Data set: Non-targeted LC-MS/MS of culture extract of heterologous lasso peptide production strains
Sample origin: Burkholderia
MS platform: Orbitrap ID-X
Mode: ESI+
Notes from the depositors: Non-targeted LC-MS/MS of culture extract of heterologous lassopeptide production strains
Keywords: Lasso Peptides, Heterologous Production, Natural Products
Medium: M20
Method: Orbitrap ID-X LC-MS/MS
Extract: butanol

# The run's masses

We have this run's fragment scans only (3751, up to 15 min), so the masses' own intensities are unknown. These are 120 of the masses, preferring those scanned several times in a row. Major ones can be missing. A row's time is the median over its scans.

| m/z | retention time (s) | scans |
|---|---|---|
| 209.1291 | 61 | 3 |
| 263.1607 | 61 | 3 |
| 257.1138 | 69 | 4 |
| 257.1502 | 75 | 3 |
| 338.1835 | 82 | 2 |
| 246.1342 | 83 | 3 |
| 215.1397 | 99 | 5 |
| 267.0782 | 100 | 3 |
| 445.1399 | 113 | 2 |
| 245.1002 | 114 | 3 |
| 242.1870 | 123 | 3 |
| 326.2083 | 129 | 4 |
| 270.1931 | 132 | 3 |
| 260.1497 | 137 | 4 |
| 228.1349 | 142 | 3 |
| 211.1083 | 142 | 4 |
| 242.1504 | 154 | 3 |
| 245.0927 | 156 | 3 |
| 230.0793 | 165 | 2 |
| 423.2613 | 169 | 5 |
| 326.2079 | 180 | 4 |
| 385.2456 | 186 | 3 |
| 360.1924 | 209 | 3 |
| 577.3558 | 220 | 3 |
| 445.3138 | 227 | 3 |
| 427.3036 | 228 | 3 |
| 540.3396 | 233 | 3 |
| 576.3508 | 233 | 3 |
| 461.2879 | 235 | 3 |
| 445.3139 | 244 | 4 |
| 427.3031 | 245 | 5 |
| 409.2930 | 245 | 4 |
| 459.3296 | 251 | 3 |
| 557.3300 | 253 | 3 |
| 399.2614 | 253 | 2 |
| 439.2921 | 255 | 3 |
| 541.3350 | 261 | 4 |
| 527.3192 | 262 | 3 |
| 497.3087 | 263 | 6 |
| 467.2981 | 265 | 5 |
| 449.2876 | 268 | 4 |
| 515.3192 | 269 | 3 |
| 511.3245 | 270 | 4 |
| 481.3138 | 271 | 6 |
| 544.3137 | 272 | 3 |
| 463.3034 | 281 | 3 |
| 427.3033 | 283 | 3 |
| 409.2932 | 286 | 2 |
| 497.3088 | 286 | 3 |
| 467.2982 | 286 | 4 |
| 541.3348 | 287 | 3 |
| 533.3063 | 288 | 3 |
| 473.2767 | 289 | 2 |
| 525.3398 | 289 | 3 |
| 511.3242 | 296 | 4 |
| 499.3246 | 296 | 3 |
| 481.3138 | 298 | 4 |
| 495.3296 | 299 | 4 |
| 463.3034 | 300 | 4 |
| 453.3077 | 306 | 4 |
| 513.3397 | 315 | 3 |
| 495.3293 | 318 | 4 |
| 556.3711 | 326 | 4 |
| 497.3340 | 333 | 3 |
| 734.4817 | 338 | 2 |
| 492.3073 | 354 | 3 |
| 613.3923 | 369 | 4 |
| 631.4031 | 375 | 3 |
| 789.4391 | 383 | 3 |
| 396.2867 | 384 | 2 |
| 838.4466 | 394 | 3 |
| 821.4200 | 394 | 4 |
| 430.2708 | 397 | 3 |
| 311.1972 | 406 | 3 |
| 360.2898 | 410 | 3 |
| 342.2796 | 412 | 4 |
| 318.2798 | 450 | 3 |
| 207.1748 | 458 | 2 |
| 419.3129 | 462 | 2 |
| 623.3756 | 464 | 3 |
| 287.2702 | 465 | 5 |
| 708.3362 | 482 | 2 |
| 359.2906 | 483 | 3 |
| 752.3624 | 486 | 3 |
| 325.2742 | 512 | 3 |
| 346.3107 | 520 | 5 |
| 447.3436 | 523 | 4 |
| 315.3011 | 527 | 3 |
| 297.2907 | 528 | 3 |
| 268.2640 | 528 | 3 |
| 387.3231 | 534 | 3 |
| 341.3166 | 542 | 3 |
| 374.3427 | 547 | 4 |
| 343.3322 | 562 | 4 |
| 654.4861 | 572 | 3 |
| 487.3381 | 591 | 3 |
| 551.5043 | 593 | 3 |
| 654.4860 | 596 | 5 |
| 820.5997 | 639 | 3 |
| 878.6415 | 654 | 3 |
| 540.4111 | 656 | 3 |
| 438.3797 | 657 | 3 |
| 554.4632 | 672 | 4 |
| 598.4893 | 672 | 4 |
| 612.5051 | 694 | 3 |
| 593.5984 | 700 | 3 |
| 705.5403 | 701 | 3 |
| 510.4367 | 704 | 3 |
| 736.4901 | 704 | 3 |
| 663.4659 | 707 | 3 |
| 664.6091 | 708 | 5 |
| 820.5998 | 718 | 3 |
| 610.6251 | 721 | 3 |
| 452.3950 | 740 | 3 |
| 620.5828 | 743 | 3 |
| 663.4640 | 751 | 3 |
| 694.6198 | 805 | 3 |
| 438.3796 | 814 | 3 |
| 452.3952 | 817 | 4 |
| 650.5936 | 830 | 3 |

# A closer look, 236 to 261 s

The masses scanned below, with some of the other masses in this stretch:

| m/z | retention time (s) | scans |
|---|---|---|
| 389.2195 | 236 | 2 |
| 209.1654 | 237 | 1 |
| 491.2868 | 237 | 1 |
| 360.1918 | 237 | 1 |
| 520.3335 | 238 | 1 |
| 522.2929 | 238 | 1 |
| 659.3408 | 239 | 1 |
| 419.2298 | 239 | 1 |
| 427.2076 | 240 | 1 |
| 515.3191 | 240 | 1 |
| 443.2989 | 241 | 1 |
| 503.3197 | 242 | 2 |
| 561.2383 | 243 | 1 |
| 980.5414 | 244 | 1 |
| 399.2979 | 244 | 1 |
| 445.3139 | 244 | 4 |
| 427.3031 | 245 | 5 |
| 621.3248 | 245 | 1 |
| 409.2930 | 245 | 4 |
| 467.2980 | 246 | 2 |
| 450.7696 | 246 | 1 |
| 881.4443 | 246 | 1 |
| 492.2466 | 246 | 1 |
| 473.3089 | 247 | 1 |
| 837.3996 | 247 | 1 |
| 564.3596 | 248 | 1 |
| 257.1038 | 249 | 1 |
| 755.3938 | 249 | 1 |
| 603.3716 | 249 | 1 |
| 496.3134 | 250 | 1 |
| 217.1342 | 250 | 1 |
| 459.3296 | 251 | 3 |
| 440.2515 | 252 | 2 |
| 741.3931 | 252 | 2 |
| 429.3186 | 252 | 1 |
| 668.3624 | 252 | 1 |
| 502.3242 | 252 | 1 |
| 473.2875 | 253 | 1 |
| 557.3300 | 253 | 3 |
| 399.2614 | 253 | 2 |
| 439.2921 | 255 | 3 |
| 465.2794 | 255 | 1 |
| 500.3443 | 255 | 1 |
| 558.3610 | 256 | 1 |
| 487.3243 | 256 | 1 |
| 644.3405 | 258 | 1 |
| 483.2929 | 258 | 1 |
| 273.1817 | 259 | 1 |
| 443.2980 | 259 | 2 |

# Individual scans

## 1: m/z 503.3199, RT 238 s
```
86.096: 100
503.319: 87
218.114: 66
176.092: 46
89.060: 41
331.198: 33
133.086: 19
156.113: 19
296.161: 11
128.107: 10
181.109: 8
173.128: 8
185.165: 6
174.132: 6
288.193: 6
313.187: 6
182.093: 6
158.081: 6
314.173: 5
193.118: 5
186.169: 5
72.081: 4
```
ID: C22H43N6O7+; most likely C22H42N6O7 as [M+H]+. No structure assigned. Estimated probability 0.96. Likely class: Carboxylic acids and derivatives.
Peaks: 72.081 C4H10N+; 86.096 C5H12N+; 89.060 C4H9O2+; 128.107 C7H14NO+; 133.086 C6H13O3+; 156.113 C7H14N3O+; 158.081 C7H12NO3+; 173.128 C8H17N2O2+; 176.092 C7H14NO4+; 181.109 C8H13N4O+; 182.093 C8H12N3O2+; 185.165 C10H21N2O+; 193.118 C7H17N2O4+; 218.114 C8H16N3O4+; 296.161 C14H22N3O4+; 313.187 C14H25N4O4+; 331.198 C14H27N4O5+; 503.319 precursor

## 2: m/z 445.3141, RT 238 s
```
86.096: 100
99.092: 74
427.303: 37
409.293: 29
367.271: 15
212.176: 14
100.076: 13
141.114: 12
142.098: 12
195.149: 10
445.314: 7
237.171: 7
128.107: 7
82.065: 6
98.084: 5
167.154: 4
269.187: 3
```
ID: C20H41N6O5+; most likely C20H40N6O5 as [M+H]+. No structure assigned. Estimated probability 0.98.
Peaks: 82.065 C5H8N+; 86.096 C5H12N+; 99.092 C5H11N2+; 100.076 C5H10NO+; 128.107 C7H14NO+; 141.114 C6H13N4+; 142.098 C6H12N3O+; 167.154 C10H19N2+; 195.149 C11H19N2O+; 212.176 C11H22N3O+; 237.171 C12H21N4O+; 367.271 C19H35N4O3+; 409.293 C20H37N6O3+; 427.303 C20H39N6O4+; 445.314 precursor

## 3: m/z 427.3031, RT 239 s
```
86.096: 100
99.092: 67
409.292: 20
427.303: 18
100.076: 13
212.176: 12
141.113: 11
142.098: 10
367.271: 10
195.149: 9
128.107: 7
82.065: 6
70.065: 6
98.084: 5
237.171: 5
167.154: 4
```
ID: Elutes with scan 2, and together they fit one molecule, C20H40N6O5, as [M+H]+ there and [M+H-H2O]+ here. Going by this scan only: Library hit: leupeptin; C20H38N6O4; [M+H]+; CC(=O)NC(CC(C)C)C(=O)NC(CC(C)C)C(=O)NC(C=O)CCCN=C(N)N. A positional isomer or stereoisomer could give the same spectrum. (Carboxylic acids and derivatives).
Peaks: 70.065 C4H8N+; 82.065 C5H8N+; 86.096 C5H12N+; 99.092 C5H11N2+; 100.076 C5H10NO+; 128.107 C7H14NO+; 141.113 C6H13N4+; 142.098 C6H12N3O+; 167.154 C10H19N2+; 195.149 C11H19N2O+; 212.176 C11H22N3O+; 237.171 C12H21N4O+; 367.271 C19H35N4O3+; 409.292 C20H37N6O3+; 427.303 precursor

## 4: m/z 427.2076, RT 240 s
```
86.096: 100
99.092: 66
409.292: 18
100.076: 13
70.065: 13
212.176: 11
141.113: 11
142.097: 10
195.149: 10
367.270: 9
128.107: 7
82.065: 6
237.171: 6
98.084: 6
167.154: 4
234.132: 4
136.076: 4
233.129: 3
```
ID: Fragments with one fitting formula: 142.097 C6H12N3O+, 141.113 C6H13N4+, 128.107 C7H14NO+, 99.092 C5H11N2+, 86.096 C5H12N+, 82.065 C5H8N+, 70.065 C4H8N+. Commonly read as 86.096 (leucine or isoleucine immonium), though other structures fit. Formula candidates: C19H28N6NaO4+, score 0.29. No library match.

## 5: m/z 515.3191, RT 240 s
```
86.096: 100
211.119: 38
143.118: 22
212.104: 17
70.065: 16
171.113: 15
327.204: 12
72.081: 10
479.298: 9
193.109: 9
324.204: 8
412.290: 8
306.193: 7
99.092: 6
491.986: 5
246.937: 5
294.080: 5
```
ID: Ion formula C23H43N6O7+; adduct and structure open. Another ion of the same compound would help confirm this. Estimated probability 0.95.
Peaks: 70.065 C4H8N+; 72.081 C4H10N+; 86.096 C5H12N+; 99.092 C5H11N2+; 143.118 C7H15N2O+; 171.113 C8H15N2O2+; 193.109 C9H13N4O+; 211.119 C9H15N4O2+; 306.193 C15H24N5O2+; 327.204 C17H29NO5+•; 479.298 C23H39N6O5+

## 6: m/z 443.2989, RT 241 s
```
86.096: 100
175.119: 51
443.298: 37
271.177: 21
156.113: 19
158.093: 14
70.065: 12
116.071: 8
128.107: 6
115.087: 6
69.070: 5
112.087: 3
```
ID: C20H39N6O5+; most likely C20H38N6O5 as [M+H]+. No structure assigned. Estimated probability 0.99.
Peaks: 69.070 C5H9+; 70.065 C4H8N+; 86.096 C5H12N+; 115.087 C5H11N2O+; 116.071 C5H10NO2+; 128.107 C7H14NO+; 156.113 C7H14N3O+; 158.093 C6H12N3O2+; 175.119 C6H15N4O2+; 271.177 C12H23N4O3+; 443.298 precursor

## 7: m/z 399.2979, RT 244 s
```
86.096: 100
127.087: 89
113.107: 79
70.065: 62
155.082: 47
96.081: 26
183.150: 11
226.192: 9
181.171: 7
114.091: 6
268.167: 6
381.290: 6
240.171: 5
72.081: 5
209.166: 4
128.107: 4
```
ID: Tentative composition C20H39N4O4+. Estimated probability 0.63.
Candidates for C20H38N4O4 [M+H]+, with the chance of each: CC(=O)NC(CC(C)C)C(=O)NC(CC(C)C)C(=O)NC1CCCCNC1O 0.04; CC(=O)NC(CC(C)C)C(=O)NC(CC(C)C)C(=O)NC(C=O)CCCCN 0.03; CCC(C)C(NC(C)=O)C(=O)NC(CC(C)C)C(=O)NC(C=O)CCCCN 0.03; other 0.90
Peaks: 70.065 C4H8N+; 72.081 C4H10N+; 86.096 C5H12N+; 96.081 C6H10N+; 113.107 C6H13N2+; 114.091 C6H12NO+; 127.087 C6H11N2O+; 155.082 C7H11N2O2+; 181.171 C11H21N2+; 183.150 C10H19N2O+; 226.192 C12H24N3O+; 240.171 C12H22N3O2+

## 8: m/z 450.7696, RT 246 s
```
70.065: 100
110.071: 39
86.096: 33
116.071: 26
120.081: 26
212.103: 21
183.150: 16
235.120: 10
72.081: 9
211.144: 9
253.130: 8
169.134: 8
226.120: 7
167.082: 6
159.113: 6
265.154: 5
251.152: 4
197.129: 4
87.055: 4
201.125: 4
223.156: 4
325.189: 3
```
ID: Fragments with one fitting formula: 169.134 C9H17N2O+, 167.082 C8H11N2O2+, 159.113 C7H15N2O2+, 120.081 C8H10N+, 116.071 C5H10NO2+, 110.071 C5H8N3+, 86.096 C5H12N+, 72.081 C4H10N+, 70.065 C4H8N+. Commonly read as 120.081 (phenylalanine immonium), 110.071 (histidine immonium), 86.096 (leucine or isoleucine immonium), though other structures fit. Formula: undetermined. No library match.

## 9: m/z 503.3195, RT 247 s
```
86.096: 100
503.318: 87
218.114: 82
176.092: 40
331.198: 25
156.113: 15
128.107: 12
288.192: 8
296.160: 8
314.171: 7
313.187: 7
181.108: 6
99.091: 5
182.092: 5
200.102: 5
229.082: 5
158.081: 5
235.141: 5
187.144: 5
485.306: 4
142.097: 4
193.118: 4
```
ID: C22H43N6O7+; most likely C22H42N6O7 as [M+H]+. No structure assigned. Estimated probability 0.96. Likely class: Carboxylic acids and derivatives.
Peaks: 86.096 C5H12N+; 99.091 C5H11N2+; 128.107 C7H14NO+; 142.097 C6H12N3O+; 156.113 C7H14N3O+; 158.081 C7H12NO3+; 176.092 C7H14NO4+; 182.092 C8H12N3O2+; 187.144 C9H19N2O2+; 200.102 C8H14N3O3+; 218.114 C8H16N3O4+; 229.082 C9H13N2O5+; 235.141 C8H19N4O4+; 288.192 C13H26N3O4+; 296.160 C14H22N3O4+; 313.187 C14H25N4O4+; 314.171 C14H24N3O5+; 331.198 C14H27N4O5+; 503.318 precursor

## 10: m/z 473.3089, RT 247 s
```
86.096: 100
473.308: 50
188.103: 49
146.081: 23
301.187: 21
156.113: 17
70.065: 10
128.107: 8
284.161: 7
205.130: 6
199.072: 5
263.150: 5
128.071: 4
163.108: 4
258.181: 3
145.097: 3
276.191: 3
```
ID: C21H41N6O6+; most likely C21H40N6O6 as [M+H]+. No structure assigned. Estimated probability 0.99.
Peaks: 70.065 C4H8N+; 86.096 C5H12N+; 128.071 C6H10NO2+; 128.107 C7H14NO+; 146.081 C6H12NO3+; 156.113 C7H14N3O+; 188.103 C7H14N3O3+; 205.130 C7H17N4O3+; 263.150 C12H23O6+; 284.161 C13H22N3O4+; 301.187 C13H25N4O4+; 473.308 precursor

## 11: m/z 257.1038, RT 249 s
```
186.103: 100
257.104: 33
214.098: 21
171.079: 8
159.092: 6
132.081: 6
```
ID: C13H13N4O2+; most likely C13H12N4O2 as [M+H]+. No structure assigned. Estimated probability 0.98. Likely class: Pteridines and derivatives.
Candidates for C13H12N4O2 [M+H]+, with the chance of each: Lumiflavin, Cc1cc2nc3c(O)nc(=O)nc-3n(C)c2cc1C 0.60; other 0.40
Peaks: 132.081 C9H10N+; 159.092 C10H11N2+; 186.103 C11H12N3+; 214.098 C12H12N3O+; 257.104 precursor

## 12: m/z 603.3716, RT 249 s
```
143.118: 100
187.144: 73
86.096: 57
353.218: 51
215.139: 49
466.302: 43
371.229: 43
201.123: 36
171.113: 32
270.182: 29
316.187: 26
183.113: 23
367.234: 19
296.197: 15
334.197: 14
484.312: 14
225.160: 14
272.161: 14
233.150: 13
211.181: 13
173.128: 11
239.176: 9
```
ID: C27H51N6O9+; most likely C27H50N6O9 as [M+H]+. No structure assigned. Estimated probability 1.00. Likely class: Carboxylic acids and derivatives.
Peaks: 86.096 C5H12N+; 143.118 C7H15N2O+; 171.113 C8H15N2O2+; 173.128 C8H17N2O2+; 183.113 C9H15N2O2+; 187.144 C9H19N2O2+; 201.123 C9H17N2O3+; 211.181 C12H23N2O+; 215.139 C10H19N2O3+; 225.160 C12H21N2O2+; 233.150 C10H21N2O4+; 239.176 C13H23N2O2+; 270.182 C13H24N3O3+; 272.161 C12H22N3O4+; 296.197 C15H26N3O3+; 316.187 C14H26N3O5+; 334.197 C14H28N3O6+; 484.312 C23H42N5O6+

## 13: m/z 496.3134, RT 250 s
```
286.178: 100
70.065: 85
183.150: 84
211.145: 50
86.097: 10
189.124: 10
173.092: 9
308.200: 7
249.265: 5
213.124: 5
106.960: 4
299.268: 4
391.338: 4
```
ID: C24H42N5O6+; most likely C24H41N5O6 as [M+H]+. No structure assigned. Estimated probability 0.95.
Peaks: 70.065 C4H8N+; 86.097 C5H12N+; 173.092 C7H13N2O3+; 183.150 C10H19N2O+; 189.124 C8H17N2O3+; 211.145 C11H19N2O2+; 213.124 C10H17N2O3+; 308.200 C21H26NO+

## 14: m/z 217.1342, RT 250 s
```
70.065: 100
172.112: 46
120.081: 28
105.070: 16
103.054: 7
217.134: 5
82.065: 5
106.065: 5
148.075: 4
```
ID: Ion formula C13H17N2O+; adduct and structure open. Possibly formed in the source. Estimated probability 1.00.
Peaks: 70.065 C4H8N+; 82.065 C5H8N+; 103.054 C8H7+; 105.070 C8H9+; 106.065 C7H8N+; 120.081 C8H10N+; 172.112 C12H14N+; 217.134 precursor

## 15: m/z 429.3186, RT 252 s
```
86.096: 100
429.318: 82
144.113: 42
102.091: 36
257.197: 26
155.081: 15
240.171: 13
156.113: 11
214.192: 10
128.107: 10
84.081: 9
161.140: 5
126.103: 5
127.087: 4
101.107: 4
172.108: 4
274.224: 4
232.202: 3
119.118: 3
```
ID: C20H41N6O4+; most likely C20H40N6O4 as [M+H]+. No structure assigned. Estimated probability 1.00. Likely class: Carboxylic acids and derivatives.
Candidates for C20H40N6O4 [M+H]+, with the chance of each: Acetyl-leucyl-leucyl-argininol, CC(=O)NC(CC(C)C)C(=O)NC(CC(C)C)C(=O)NC(CO)CCCNC(=N)N 0.19; Acetyl-leucyl-isoleucyl-argininol, CCC(C)C(NC(=O)C(CC(C)C)NC(C)=O)C(=O)NC(CO)CCCNC(=N)N 0.10; other 0.71
Peaks: 84.081 C5H10N+; 86.096 C5H12N+; 102.091 C5H12NO+; 126.103 C6H12N3+; 128.107 C7H14NO+; 144.113 C6H14N3O+; 155.081 C7H11N2O2+; 156.113 C7H14N3O+; 161.140 C6H17N4O+; 214.192 C11H24N3O+; 240.171 C12H22N3O2+; 257.197 C12H25N4O2+; 429.318 precursor

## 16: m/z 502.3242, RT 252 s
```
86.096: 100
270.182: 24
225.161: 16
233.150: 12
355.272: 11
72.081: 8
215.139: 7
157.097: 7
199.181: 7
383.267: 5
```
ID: C23H44N5O7+; most likely C23H43N5O7 as [M+H]+. No structure assigned. Estimated probability 0.99.
Peaks: 72.081 C4H10N+; 86.096 C5H12N+; 157.097 C7H13N2O2+; 199.181 C11H23N2O+; 215.139 C10H19N2O3+; 225.161 C12H21N2O2+; 233.150 C10H21N2O4+

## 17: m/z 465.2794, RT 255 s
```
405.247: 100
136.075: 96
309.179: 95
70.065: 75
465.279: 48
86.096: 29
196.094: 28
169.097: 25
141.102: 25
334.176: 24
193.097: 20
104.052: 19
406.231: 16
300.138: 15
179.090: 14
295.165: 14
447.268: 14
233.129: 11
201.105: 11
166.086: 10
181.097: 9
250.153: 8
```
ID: C20H38N6NaO5+; most likely C20H38N6O5 as [M+Na]+. No structure assigned. Estimated probability 0.92. Likely class: Carboxylic acids and derivatives. Another ion of the same compound would help confirm this.
Peaks: 70.065 C4H8N+; 86.096 C5H12N+; 136.075 C8H10NO+; 141.102 C7H13N2O+; 166.086 C9H12NO2+; 169.097 C8H13N2O2+; 179.090 C6H12N4NaO+; 181.097 C9H13N2O2+; 193.097 C10H13N2O2+; 196.094 C8H15NNaO3+; 233.129 C13H17N2O2+; 250.153 C11H21N3NaO2+; 295.165 C15H23N2O4+; 309.179 C14H26N2NaO4+; 334.176 C17H24N3O4+; 405.247 C19H34N4NaO4+; 406.231 C19H33N3NaO5+; 447.268 C20H36N6NaO4+; 465.279 precursor

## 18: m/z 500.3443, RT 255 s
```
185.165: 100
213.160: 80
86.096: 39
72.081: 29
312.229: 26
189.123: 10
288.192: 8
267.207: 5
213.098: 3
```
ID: C24H46N5O6+; most likely C24H45N5O6 as [M+H]+. No structure assigned. Estimated probability 0.99.
Candidates for C24H45N5O6 [M+H]+, with the chance of each: CC(C)CC(N)C(=O)NC(C(=O)NC(C(=O)NC(CC(C)C)C(=O)NCC(=O)O)C(C)C)C(C)C (in silico) 0.06; CCC(C)C(NC(=O)C(N)C(C)C)C(=O)NC(C(=O)NC(C(=O)NCC(=O)O)C(C)CC)C(C)C 0.04; other 0.90
Peaks: 72.081 C4H10N+; 86.096 C5H12N+; 185.165 C10H21N2O+; 189.123 C8H17N2O3+; 213.160 C11H21N2O2+; 267.207 C15H27N2O2+; 288.192 C13H26N3O4+; 312.229 C16H30N3O3+

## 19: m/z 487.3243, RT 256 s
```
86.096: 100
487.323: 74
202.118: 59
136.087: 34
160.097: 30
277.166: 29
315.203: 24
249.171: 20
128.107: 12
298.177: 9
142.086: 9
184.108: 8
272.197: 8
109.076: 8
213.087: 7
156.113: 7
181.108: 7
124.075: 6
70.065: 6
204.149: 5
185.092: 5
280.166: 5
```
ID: C22H43N6O6+; most likely C22H42N6O6 as [M+H]+. No structure assigned. Estimated probability 0.80.
Peaks: 70.065 C4H8N+; 86.096 C5H12N+; 109.076 C6H9N2+; 124.075 C7H10NO+; 128.107 C7H14NO+; 136.087 C7H10N3+; 142.086 C7H12NO2+; 156.113 C7H14N3O+; 160.097 C7H14NO3+; 184.108 C8H14N3O2+; 185.092 C8H13N2O3+; 202.118 C8H16N3O3+; 204.149 C12H18N3+; 213.087 C9H13N2O4+; 249.171 C13H21N4O+; 272.197 C13H26N3O3+; 277.166 C16H23NO3+•; 280.166 C14H22N3O3+; 298.177 C14H24N3O4+; 315.203 C14H27N4O4+; 487.323 precursor

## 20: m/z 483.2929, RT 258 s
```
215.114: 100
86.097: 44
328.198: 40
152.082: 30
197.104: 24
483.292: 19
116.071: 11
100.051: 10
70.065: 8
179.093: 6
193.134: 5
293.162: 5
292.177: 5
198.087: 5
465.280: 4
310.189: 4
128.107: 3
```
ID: Tentative composition C22H39N6O6+. Estimated probability 0.51.
Peaks: 70.065 C4H8N+; 86.097 C5H12N+; 100.051 C3H6N3O+; 116.071 C5H10NO2+; 152.082 C7H10N3O+; 179.093 C8H11N4O+; 193.134 C11H17N2O+; 197.104 C8H13N4O2+; 198.087 C8H12N3O3+; 215.114 C8H15N4O3+; 328.198 C14H26N5O4+; 465.280 C22H37N6O5+; 483.292 precursor

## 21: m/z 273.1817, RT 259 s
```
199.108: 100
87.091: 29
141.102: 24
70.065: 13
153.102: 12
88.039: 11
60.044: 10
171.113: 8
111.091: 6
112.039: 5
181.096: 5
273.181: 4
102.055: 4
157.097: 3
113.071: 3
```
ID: C13H25N2O4+; most likely C13H24N2O4 as [M+H]+. No structure assigned. Estimated probability 0.85.
Peaks: 60.044 C2H6NO+; 70.065 C4H8N+; 87.091 C4H11N2+; 88.039 C3H6NO2+; 111.091 C6H11N2+; 112.039 C5H6NO2+; 141.102 C7H13N2O+; 153.102 C8H13N2O+; 171.113 C8H15N2O2+; 199.108 C9H15N2O3+; 273.181 precursor

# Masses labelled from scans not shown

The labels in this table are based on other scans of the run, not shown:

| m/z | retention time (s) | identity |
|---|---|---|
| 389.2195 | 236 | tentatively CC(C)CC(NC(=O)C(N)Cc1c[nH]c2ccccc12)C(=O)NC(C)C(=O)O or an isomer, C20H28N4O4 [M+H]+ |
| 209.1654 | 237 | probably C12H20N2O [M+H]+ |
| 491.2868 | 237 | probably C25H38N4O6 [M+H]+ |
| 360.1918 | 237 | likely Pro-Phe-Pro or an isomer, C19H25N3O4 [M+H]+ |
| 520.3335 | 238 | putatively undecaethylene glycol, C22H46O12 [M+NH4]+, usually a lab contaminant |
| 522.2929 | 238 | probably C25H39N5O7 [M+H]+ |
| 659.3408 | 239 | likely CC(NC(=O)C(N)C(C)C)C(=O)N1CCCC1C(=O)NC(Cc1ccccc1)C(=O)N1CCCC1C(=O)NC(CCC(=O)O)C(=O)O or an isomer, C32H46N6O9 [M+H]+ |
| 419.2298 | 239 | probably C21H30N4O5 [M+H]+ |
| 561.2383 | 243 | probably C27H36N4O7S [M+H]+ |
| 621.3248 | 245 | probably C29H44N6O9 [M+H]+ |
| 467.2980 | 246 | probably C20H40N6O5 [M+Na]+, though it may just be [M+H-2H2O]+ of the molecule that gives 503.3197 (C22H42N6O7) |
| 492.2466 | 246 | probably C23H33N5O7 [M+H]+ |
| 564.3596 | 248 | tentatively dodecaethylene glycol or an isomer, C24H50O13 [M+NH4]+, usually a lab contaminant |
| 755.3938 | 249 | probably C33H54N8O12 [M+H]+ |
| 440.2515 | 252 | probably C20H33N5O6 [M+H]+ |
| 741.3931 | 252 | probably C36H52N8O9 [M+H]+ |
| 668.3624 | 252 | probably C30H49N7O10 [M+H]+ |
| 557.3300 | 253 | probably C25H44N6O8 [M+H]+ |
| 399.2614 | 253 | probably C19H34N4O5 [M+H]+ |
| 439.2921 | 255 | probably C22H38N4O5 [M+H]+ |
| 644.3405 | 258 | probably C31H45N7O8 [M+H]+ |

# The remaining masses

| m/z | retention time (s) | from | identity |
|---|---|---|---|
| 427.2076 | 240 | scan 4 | no label |
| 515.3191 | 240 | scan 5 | probably C23H43N6O7+ |
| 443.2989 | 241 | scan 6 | probably C20H38N6O5 [M+H]+ |
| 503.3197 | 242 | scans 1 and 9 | probably C22H42N6O7 [M+H]+ |
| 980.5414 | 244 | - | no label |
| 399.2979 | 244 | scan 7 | tentatively C20H39N4O4+ |
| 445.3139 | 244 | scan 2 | probably C20H40N6O5 [M+H]+ |
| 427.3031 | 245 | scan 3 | putatively leupeptin or an isomer, C20H38N6O4 [M+H]+ |
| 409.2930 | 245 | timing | probably [M+H-H2O]+ of the molecule that gives 427.3031 (putatively leupeptin or an isomer) |
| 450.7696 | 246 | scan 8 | no label |
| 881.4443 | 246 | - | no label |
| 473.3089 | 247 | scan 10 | probably C21H40N6O6 [M+H]+ |
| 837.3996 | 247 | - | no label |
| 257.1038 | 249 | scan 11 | probably C13H12N4O2 [M+H]+ |
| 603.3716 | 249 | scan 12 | probably C27H50N6O9 [M+H]+ |
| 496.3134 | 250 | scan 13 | probably C24H41N5O6 [M+H]+ |
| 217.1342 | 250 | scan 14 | C13H17N2O+ |
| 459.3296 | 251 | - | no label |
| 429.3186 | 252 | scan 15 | probably C20H40N6O4 [M+H]+ |
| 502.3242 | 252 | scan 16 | probably C23H43N5O7 [M+H]+ |
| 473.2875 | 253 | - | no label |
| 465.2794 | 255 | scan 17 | probably C20H38N6O5 [M+Na]+ |
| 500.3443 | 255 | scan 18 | probably C24H45N5O6 [M+H]+ |
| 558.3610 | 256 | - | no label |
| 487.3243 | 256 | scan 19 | probably C22H42N6O6 [M+H]+ |
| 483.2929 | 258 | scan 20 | tentatively C22H39N6O6+ |
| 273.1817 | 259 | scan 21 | probably C13H24N2O4 [M+H]+ |
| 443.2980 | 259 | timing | probably [M+H]+ of the molecule that gives 465.2794 (C20H38N6O5) |

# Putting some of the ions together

- At 245 s, 2 masses probably come from one molecule, putatively leupeptin or an isomer (C20H38N6O4): 427.3031 [M+H]+ and 409.2930 [M+H-H2O]+.
- At 255 s, 2 masses probably come from one molecule, C20H38N6O5: 465.2794 [M+Na]+ and 443.2980 [M+H]+.